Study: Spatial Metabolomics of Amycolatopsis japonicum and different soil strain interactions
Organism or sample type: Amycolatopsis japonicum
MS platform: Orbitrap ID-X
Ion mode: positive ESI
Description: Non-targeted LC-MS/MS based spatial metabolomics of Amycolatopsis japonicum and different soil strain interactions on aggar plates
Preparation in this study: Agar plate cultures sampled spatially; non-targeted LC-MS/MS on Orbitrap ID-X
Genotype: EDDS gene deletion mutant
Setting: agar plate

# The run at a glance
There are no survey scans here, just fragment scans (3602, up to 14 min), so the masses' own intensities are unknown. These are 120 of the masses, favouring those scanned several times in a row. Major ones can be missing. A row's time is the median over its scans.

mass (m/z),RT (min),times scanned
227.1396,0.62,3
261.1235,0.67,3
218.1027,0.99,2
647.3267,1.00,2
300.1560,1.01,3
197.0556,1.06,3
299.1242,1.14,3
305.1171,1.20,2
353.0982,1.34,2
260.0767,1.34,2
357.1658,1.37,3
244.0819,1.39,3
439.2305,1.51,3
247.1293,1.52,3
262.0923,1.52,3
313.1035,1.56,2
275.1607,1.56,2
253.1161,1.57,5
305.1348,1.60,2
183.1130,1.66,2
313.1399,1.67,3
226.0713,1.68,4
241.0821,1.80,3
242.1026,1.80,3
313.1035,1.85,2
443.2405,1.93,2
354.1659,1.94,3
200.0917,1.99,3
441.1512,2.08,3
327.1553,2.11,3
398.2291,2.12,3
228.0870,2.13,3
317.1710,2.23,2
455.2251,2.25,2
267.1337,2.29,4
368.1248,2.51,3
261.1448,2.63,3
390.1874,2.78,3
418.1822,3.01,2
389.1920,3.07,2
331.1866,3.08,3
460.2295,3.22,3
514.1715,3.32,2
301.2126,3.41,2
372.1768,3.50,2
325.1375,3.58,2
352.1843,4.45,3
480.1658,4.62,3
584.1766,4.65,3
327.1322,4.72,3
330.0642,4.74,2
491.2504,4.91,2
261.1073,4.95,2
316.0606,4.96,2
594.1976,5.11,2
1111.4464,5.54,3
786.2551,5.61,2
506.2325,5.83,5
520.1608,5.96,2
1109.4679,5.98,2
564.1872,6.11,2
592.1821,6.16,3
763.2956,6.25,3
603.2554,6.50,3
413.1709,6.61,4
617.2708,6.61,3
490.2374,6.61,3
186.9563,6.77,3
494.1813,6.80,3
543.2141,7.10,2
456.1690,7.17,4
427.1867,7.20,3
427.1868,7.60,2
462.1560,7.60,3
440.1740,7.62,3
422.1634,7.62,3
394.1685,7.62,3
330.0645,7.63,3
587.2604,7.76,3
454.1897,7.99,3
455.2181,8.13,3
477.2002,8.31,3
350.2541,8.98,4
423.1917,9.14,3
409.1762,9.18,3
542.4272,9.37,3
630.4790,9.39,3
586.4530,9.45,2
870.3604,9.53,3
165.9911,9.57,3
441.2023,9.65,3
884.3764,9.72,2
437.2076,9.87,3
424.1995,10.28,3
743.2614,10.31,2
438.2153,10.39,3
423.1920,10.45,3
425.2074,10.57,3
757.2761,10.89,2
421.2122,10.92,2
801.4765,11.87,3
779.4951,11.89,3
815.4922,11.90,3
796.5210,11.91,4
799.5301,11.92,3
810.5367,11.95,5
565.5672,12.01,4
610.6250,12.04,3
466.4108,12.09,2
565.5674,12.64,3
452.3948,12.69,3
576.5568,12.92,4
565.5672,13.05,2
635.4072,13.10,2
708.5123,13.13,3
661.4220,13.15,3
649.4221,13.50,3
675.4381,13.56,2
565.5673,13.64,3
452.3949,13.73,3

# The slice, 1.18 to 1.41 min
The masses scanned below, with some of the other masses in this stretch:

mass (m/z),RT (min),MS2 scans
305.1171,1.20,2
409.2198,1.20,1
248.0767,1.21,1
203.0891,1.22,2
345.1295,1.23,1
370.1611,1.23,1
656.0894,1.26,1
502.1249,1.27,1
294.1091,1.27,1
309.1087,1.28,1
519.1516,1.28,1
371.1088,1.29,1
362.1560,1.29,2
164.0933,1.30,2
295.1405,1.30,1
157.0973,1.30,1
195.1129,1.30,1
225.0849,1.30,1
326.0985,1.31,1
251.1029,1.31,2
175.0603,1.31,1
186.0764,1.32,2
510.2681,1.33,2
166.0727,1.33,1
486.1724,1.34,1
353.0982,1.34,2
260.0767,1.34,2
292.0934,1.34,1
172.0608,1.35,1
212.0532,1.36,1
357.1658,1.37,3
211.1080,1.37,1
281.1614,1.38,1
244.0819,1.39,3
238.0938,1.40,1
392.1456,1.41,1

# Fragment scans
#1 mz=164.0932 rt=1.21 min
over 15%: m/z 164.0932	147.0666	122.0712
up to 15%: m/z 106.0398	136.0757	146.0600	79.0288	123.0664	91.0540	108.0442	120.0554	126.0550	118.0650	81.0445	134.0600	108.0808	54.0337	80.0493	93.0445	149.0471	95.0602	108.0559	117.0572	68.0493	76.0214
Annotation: Likely formula C7H9N5 ([M+H]+, ion C7H10N5+). (p = 0.98).
Peak assignments:
- 79.0288 C4H3N2+
- 81.0445 C4H5N2+
- 106.0398 C5H4N3+
- 120.0554 C6H6N3+
- 122.0712 C6H8N3+
- 123.0664 C5H7N4+
- 147.0666 C7H7N4+
- 164.0932 precursor

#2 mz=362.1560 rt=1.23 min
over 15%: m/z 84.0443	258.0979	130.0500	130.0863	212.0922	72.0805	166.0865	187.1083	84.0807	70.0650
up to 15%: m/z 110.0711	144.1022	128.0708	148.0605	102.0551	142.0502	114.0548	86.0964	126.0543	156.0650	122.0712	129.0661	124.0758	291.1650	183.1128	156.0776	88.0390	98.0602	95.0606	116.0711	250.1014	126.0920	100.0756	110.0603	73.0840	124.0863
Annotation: Likely formula C14H23N3O8 ([M+H]+, ion C14H24N3O8+). (p = 0.97).
Peak assignments:
- 70.0650 C4H8N+
- 72.0805 C4H10N+
- 84.0443 C4H6NO+
- 84.0807 C5H10N+
- 86.0964 C5H12N+
- 88.0390 C3H6NO2+
- 95.0606 C5H7N2+
- 98.0602 C5H8NO+
- 100.0756 C5H10NO+
- 102.0551 C4H8NO2+
- 110.0603 C6H8NO+
- 110.0711 C5H8N3+
- 114.0548 C5H8NO2+
- 116.0711 C5H10NO2+
- 122.0712 C6H8N3+
- 124.0758 C7H10NO+
- 124.0863 C6H10N3+
- 126.0543 C6H8NO2+
- 126.0920 C7H12NO+
- 128.0708 C6H10NO2+
- 129.0661 C5H9N2O2+
- 130.0500 C5H8NO3+
- 130.0863 C6H12NO2+
- 142.0502 C6H8NO3+
- 144.1022 C7H14NO2+
- 148.0605 C5H10NO4+
- 156.0650 C7H10NO3+
- 156.0776 C6H10N3O2+
- 166.0865 C9H12NO2+
- 183.1128 C9H15N2O2+
- 187.1083 C8H15N2O3+
- 212.0922 C10H14NO4+
- 258.0979 C11H16NO6+

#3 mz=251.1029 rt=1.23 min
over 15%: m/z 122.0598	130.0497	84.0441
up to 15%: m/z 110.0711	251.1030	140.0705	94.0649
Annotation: Composition C12H15N2O4+; not identified further. (p = 1.00). Class: Carboxylic acids and derivatives.
Peak assignments:
- 84.0441 C4H6NO+
- 94.0649 C6H8N+
- 122.0598 C7H8NO+
- 130.0497 C5H8NO3+
- 140.0705 C7H10NO2+
- 251.1030 precursor

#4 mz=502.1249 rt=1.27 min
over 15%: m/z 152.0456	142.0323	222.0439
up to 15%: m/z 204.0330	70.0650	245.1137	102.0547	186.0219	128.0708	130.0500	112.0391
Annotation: Low-mass fragments fit 152.0456 C6H6N3O2+, 70.0650 C4H8N+. No formula scored well. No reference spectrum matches.

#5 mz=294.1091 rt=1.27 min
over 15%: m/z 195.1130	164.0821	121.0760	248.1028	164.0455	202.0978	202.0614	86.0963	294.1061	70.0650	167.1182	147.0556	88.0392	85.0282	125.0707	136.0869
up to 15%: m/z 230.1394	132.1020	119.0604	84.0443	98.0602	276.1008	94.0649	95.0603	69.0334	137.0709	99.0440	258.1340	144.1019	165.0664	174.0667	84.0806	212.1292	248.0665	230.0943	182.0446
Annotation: Likely formula C13H15N3O5 ([M+H]+, ion C13H16N3O5+). (p = 0.81). Class: Carboxylic acids and derivatives.
Peak assignments:
- 69.0334 C4H5O+
- 70.0650 C4H8N+
- 84.0443 C4H6NO+
- 84.0806 C5H10N+
- 85.0282 C4H5O2+
- 86.0963 C5H12N+
- 88.0392 C3H6NO2+
- 94.0649 C6H8N+
- 95.0603 C5H7N2+
- 98.0602 C5H8NO+
- 99.0440 C5H7O2+
- 119.0604 C7H7N2+
- 121.0760 C7H9N2+
- 125.0707 C6H9N2O+
- 136.0869 C7H10N3+
- 137.0709 C7H9N2O+
- 147.0556 C8H7N2O+
- 164.0455 C7H6N3O2+
- 164.0821 C8H10N3O+
- 165.0664 C8H9N2O2+
- 174.0667 C9H8N3O+
- 182.0446 C8H8NO4+
- 195.1130 C10H15N2O2+
- 202.0614 C10H8N3O2+
- 202.0978 C11H12N3O+
- 248.0665 C11H10N3O4+
- 248.1028 C12H14N3O3+
- 294.1061 precursor
Candidates for C13H15N3O5 [M+H]+, with the chance of each:
- O=C(O)CCC(NC(=O)c1ccnc(C2CC2)n1)C(=O)O (in silico), p=0.16
- not listed, p=0.84

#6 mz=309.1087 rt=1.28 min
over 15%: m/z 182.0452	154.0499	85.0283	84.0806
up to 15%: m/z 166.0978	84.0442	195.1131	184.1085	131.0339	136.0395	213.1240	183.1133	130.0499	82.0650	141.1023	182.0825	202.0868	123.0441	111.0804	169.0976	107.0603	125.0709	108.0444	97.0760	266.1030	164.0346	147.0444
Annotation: Best ion formula, uncertain: C14H17N2O6+. Another ion of the same compound would help confirm this. (p = 0.66).
Peak assignments:
- 84.0442 C4H6NO+
- 84.0806 C5H10N+
- 85.0283 C4H5O2+
- 130.0499 C5H8NO3+
- 131.0339 C5H7O4+
- 136.0395 C7H6NO2+
- 154.0499 C7H8NO3+
- 182.0452 C8H8NO4+
- 195.1131 C10H15N2O2+

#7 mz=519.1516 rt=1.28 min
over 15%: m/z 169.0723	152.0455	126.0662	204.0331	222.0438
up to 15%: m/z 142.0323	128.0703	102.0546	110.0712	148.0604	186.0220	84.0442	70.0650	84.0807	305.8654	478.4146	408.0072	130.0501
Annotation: Low-mass fragments fit 169.0723 C6H9N4O2+, 152.0455 C6H6N3O2+, 148.0604 C5H10NO4+, 128.0703 C6H10NO2+, 126.0662 C5H8N3O+, 110.0712 C5H8N3+, 102.0546 C4H8NO2+, 84.0442 C4H6NO+, 70.0650 C4H8N+. No formula scored well. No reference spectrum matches.

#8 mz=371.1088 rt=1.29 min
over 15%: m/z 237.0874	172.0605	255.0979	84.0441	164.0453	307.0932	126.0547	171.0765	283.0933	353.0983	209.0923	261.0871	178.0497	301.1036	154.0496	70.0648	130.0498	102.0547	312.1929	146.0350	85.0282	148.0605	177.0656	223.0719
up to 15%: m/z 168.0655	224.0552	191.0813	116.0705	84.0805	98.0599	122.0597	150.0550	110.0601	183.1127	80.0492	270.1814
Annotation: Likely formula C15H18N2O9 ([M+H]+, ion C15H19N2O9+). (p = 0.85).
Peak assignments:
- 70.0648 C4H8N+
- 80.0492 C5H6N+
- 84.0441 C4H6NO+
- 84.0805 C5H10N+
- 85.0282 C4H5O2+
- 98.0599 C5H8NO+
- 102.0547 C4H8NO2+
- 110.0601 C6H8NO+
- 116.0705 C5H10NO2+
- 122.0597 C7H8NO+
- 126.0547 C6H8NO2+
- 130.0498 C5H8NO3+
- 148.0605 C5H10NO4+
- 150.0550 C8H8NO2+
- 154.0496 C7H8NO3+
- 168.0655 C8H10NO3+
- 171.0765 C7H11N2O3+
- 172.0605 C7H10NO4+
- 177.0656 C9H9N2O2+
- 178.0497 C9H8NO3+
- 183.1127 C9H15N2O2+
- 191.0813 C10H11N2O2+
- 209.0923 C10H13N2O3+
- 223.0719 C10H11N2O4+
- 224.0552 C10H10NO5+
- 237.0874 C11H13N2O4+
- 255.0979 C11H15N2O5+
- 261.0871 C13H13N2O4+
- 283.0933 C12H15N2O6+
- 301.1036 C12H17N2O7+
- 307.0932 C14H15N2O6+
- 353.0983 C15H17N2O8+

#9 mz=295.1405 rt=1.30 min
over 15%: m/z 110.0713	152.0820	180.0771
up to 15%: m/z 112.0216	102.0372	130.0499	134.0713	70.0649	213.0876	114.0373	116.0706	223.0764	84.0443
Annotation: [M+H]+ of C13H18N4O4; a weak lead is CC(=O)NC(Cc1cnc[nH]1)C(=O)N1CCCC1C(=O)O or something close to it. (p = 0.57). Class: Carboxylic acids and derivatives.
Peak assignments:
- 110.0713 C5H8N3+
- 152.0820 C7H10N3O+
- 180.0771 C8H10N3O2+

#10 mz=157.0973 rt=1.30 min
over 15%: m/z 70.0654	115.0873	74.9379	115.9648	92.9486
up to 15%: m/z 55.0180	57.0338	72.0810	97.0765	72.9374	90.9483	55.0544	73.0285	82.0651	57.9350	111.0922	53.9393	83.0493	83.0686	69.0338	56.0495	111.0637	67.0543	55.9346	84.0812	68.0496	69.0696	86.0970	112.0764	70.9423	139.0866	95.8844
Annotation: Likely formula C7H12N2O2 ([M+H]+, ion C7H13N2O2+). (p = 0.90).
Peak assignments:
- 55.0180 C3H3O+
- 55.0544 C4H7+
- 57.0338 C3H5O+
- 70.0654 C4H8N+
- 72.0810 C4H10N+
- 73.0285 C3H5O2+
- 82.0651 C5H8N+
- 83.0493 C5H7O+
- 97.0765 C5H9N2+
- 111.0922 C6H11N2+
- 115.0873 C5H11N2O+

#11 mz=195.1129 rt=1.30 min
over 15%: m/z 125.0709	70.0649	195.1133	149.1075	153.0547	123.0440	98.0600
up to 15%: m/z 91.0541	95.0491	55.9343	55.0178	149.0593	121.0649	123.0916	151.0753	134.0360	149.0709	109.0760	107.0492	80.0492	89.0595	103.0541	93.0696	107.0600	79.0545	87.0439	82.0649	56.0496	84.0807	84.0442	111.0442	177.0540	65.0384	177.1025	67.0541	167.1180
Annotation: Composition C10H15N2O2+; not identified further. (p = 0.97).
Peak assignments:
- 55.0178 C3H3O+
- 56.0496 C3H6N+
- 70.0649 C4H8N+
- 79.0545 C6H7+
- 80.0492 C5H6N+
- 82.0649 C5H8N+
- 84.0807 C5H10N+
- 87.0439 C4H7O2+
- 91.0541 C7H7+
- 93.0696 C7H9+
- 95.0491 C6H7O+
- 98.0600 C5H8NO+
- 103.0541 C8H7+
- 107.0492 C7H7O+
- 107.0600 C6H7N2+
- 109.0760 C6H9N2+
- 121.0649 C8H9O+
- 123.0440 C7H7O2+
- 123.0916 C7H11N2+
- 125.0709 C6H9N2O+
- 149.0593 C9H9O2+
- 149.0709 C8H9N2O+
- 149.1075 C9H13N2+
- 151.0753 C9H11O2+
- 195.1133 precursor

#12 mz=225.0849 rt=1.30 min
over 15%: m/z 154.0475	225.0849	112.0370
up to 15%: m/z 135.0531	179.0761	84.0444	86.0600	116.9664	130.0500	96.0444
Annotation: Likely formula C8H14N2O4 ([M+Na]+, ion C8H14N2NaO4+). (p = 0.95). Class: Carboxylic acids and derivatives.
Peak assignments:
- 84.0444 C4H6NO+
- 86.0600 C4H8NO+
- 112.0370 C3H7NNaO2+
- 135.0531 C5H8N2NaO+
- 154.0475 C5H9NNaO3+
- 225.0849 precursor
Candidates for C8H14N2O4 [M+Na]+, with the chance of each:
- Hydroxyprolyl-Alanine, CC(NC(=O)C1CC(O)CN1)C(=O)O, p=0.41
- 2-[[(2S)-2-acetamidopropanoyl]amino]propanoic acid, CC(=O)NC(C)C(=O)NC(C)C(=O)O, p=0.04
- not listed, p=0.55

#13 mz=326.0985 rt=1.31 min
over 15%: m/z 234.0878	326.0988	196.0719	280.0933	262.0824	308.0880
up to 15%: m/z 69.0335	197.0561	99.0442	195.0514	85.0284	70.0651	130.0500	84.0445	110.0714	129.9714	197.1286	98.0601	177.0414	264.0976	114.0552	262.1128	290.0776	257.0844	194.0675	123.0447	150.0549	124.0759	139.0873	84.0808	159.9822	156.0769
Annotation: Best formula C13H15N3O7 as [M+H]+; not identified further.
Peak assignments:
- 69.0335 C4H5O+
- 70.0651 C4H8N+
- 84.0445 C4H6NO+
- 85.0284 C4H5O2+
- 99.0442 C5H7O2+
- 110.0714 C5H8N3+
- 130.0500 C5H8NO3+
- 196.0719 C8H10N3O3+
- 197.0561 C8H9N2O4+
- 234.0878 C11H12N3O3+
- 262.0824 C12H12N3O4+
- 280.0933 C12H14N3O5+
- 308.0880 C13H14N3O6+
- 326.0988 precursor

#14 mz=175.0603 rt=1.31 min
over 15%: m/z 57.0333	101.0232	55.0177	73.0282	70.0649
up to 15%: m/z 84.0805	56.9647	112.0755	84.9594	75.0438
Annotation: Low-mass fragments fit 101.0232 C4H5O3+, 73.0282 C3H5O2+, 70.0649 C4H8N+, 57.0333 C3H5O+, 55.0177 C3H3O+. No formula scored well. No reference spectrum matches.

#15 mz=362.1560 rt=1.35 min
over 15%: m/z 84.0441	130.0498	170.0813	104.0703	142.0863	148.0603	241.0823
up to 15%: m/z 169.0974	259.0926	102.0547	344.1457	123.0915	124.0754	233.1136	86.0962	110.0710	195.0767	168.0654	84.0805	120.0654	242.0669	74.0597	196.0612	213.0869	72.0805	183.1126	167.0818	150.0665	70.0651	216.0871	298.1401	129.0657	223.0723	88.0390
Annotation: Likely formula C14H23N3O8 ([M+H]+, ion C14H24N3O8+). (p = 0.99). Class: Carboxylic acids and derivatives.
Peak assignments:
- 84.0441 C4H6NO+
- 86.0962 C5H12N+
- 102.0547 C4H8NO2+
- 104.0703 C4H10NO2+
- 110.0710 C5H8N3+
- 123.0915 C7H11N2+
- 124.0754 C7H10NO+
- 130.0498 C5H8NO3+
- 142.0863 C7H12NO2+
- 148.0603 C5H10NO4+
- 168.0654 C8H10NO3+
- 169.0974 C8H13N2O2+
- 170.0813 C8H12NO3+
- 195.0767 C9H11N2O3+
- 233.1136 C9H17N2O5+
- 241.0823 C10H13N2O5+
- 259.0926 C10H15N2O6+
- 344.1457 C14H22N3O7+

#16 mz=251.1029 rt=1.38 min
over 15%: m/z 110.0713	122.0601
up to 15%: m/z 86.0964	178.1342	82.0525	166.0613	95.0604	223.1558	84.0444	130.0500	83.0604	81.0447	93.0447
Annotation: Composition C12H15N2O4+; not identified further. A better scan would help confirm this.

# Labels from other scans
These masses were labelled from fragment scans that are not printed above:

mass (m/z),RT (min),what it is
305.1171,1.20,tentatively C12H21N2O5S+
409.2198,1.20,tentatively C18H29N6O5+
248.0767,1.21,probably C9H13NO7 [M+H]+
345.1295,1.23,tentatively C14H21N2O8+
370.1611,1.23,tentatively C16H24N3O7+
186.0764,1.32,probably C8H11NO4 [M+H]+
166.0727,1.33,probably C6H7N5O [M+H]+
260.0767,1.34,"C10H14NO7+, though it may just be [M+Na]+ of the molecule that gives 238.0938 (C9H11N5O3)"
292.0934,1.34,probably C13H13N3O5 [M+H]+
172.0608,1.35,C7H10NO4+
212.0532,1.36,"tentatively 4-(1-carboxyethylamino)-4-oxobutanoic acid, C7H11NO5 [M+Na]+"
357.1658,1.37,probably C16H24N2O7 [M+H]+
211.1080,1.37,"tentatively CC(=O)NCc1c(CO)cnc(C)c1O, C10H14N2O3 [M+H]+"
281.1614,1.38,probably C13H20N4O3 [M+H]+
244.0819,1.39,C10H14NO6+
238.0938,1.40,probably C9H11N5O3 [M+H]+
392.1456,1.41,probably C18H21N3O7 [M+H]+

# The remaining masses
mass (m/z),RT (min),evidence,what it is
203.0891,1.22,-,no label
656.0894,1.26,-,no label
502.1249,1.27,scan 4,no label
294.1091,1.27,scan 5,probably C13H15N3O5 [M+H]+
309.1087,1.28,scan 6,tentatively C14H17N2O6+
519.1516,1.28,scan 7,no label
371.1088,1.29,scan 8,probably C15H18N2O9 [M+H]+
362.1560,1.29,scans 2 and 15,probably C14H23N3O8 [M+H]+
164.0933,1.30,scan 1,probably C7H9N5 [M+H]+
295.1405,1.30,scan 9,"tentatively CC(=O)NC(Cc1cnc[nH]1)C(=O)N1CCCC1C(=O)O or an isomer, C13H18N4O4 [M+H]+"
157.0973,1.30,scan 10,probably C7H12N2O2 [M+H]+
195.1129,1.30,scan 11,C10H15N2O2+
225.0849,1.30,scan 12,probably C8H14N2O4 [M+Na]+
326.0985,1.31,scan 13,probably C13H15N3O7 [M+H]+
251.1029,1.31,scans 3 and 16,C12H15N2O4+
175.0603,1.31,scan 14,no label
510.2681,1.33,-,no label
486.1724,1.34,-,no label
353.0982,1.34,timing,probably [M+H-H2O]+ of the molecule that gives 371.1088 (C15H18N2O9)

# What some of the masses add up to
- At 1.29 min, 2 masses probably come from one molecule, C15H18N2O9: 371.1088 [M+H]+ and 353.0982 [M+H-H2O]+.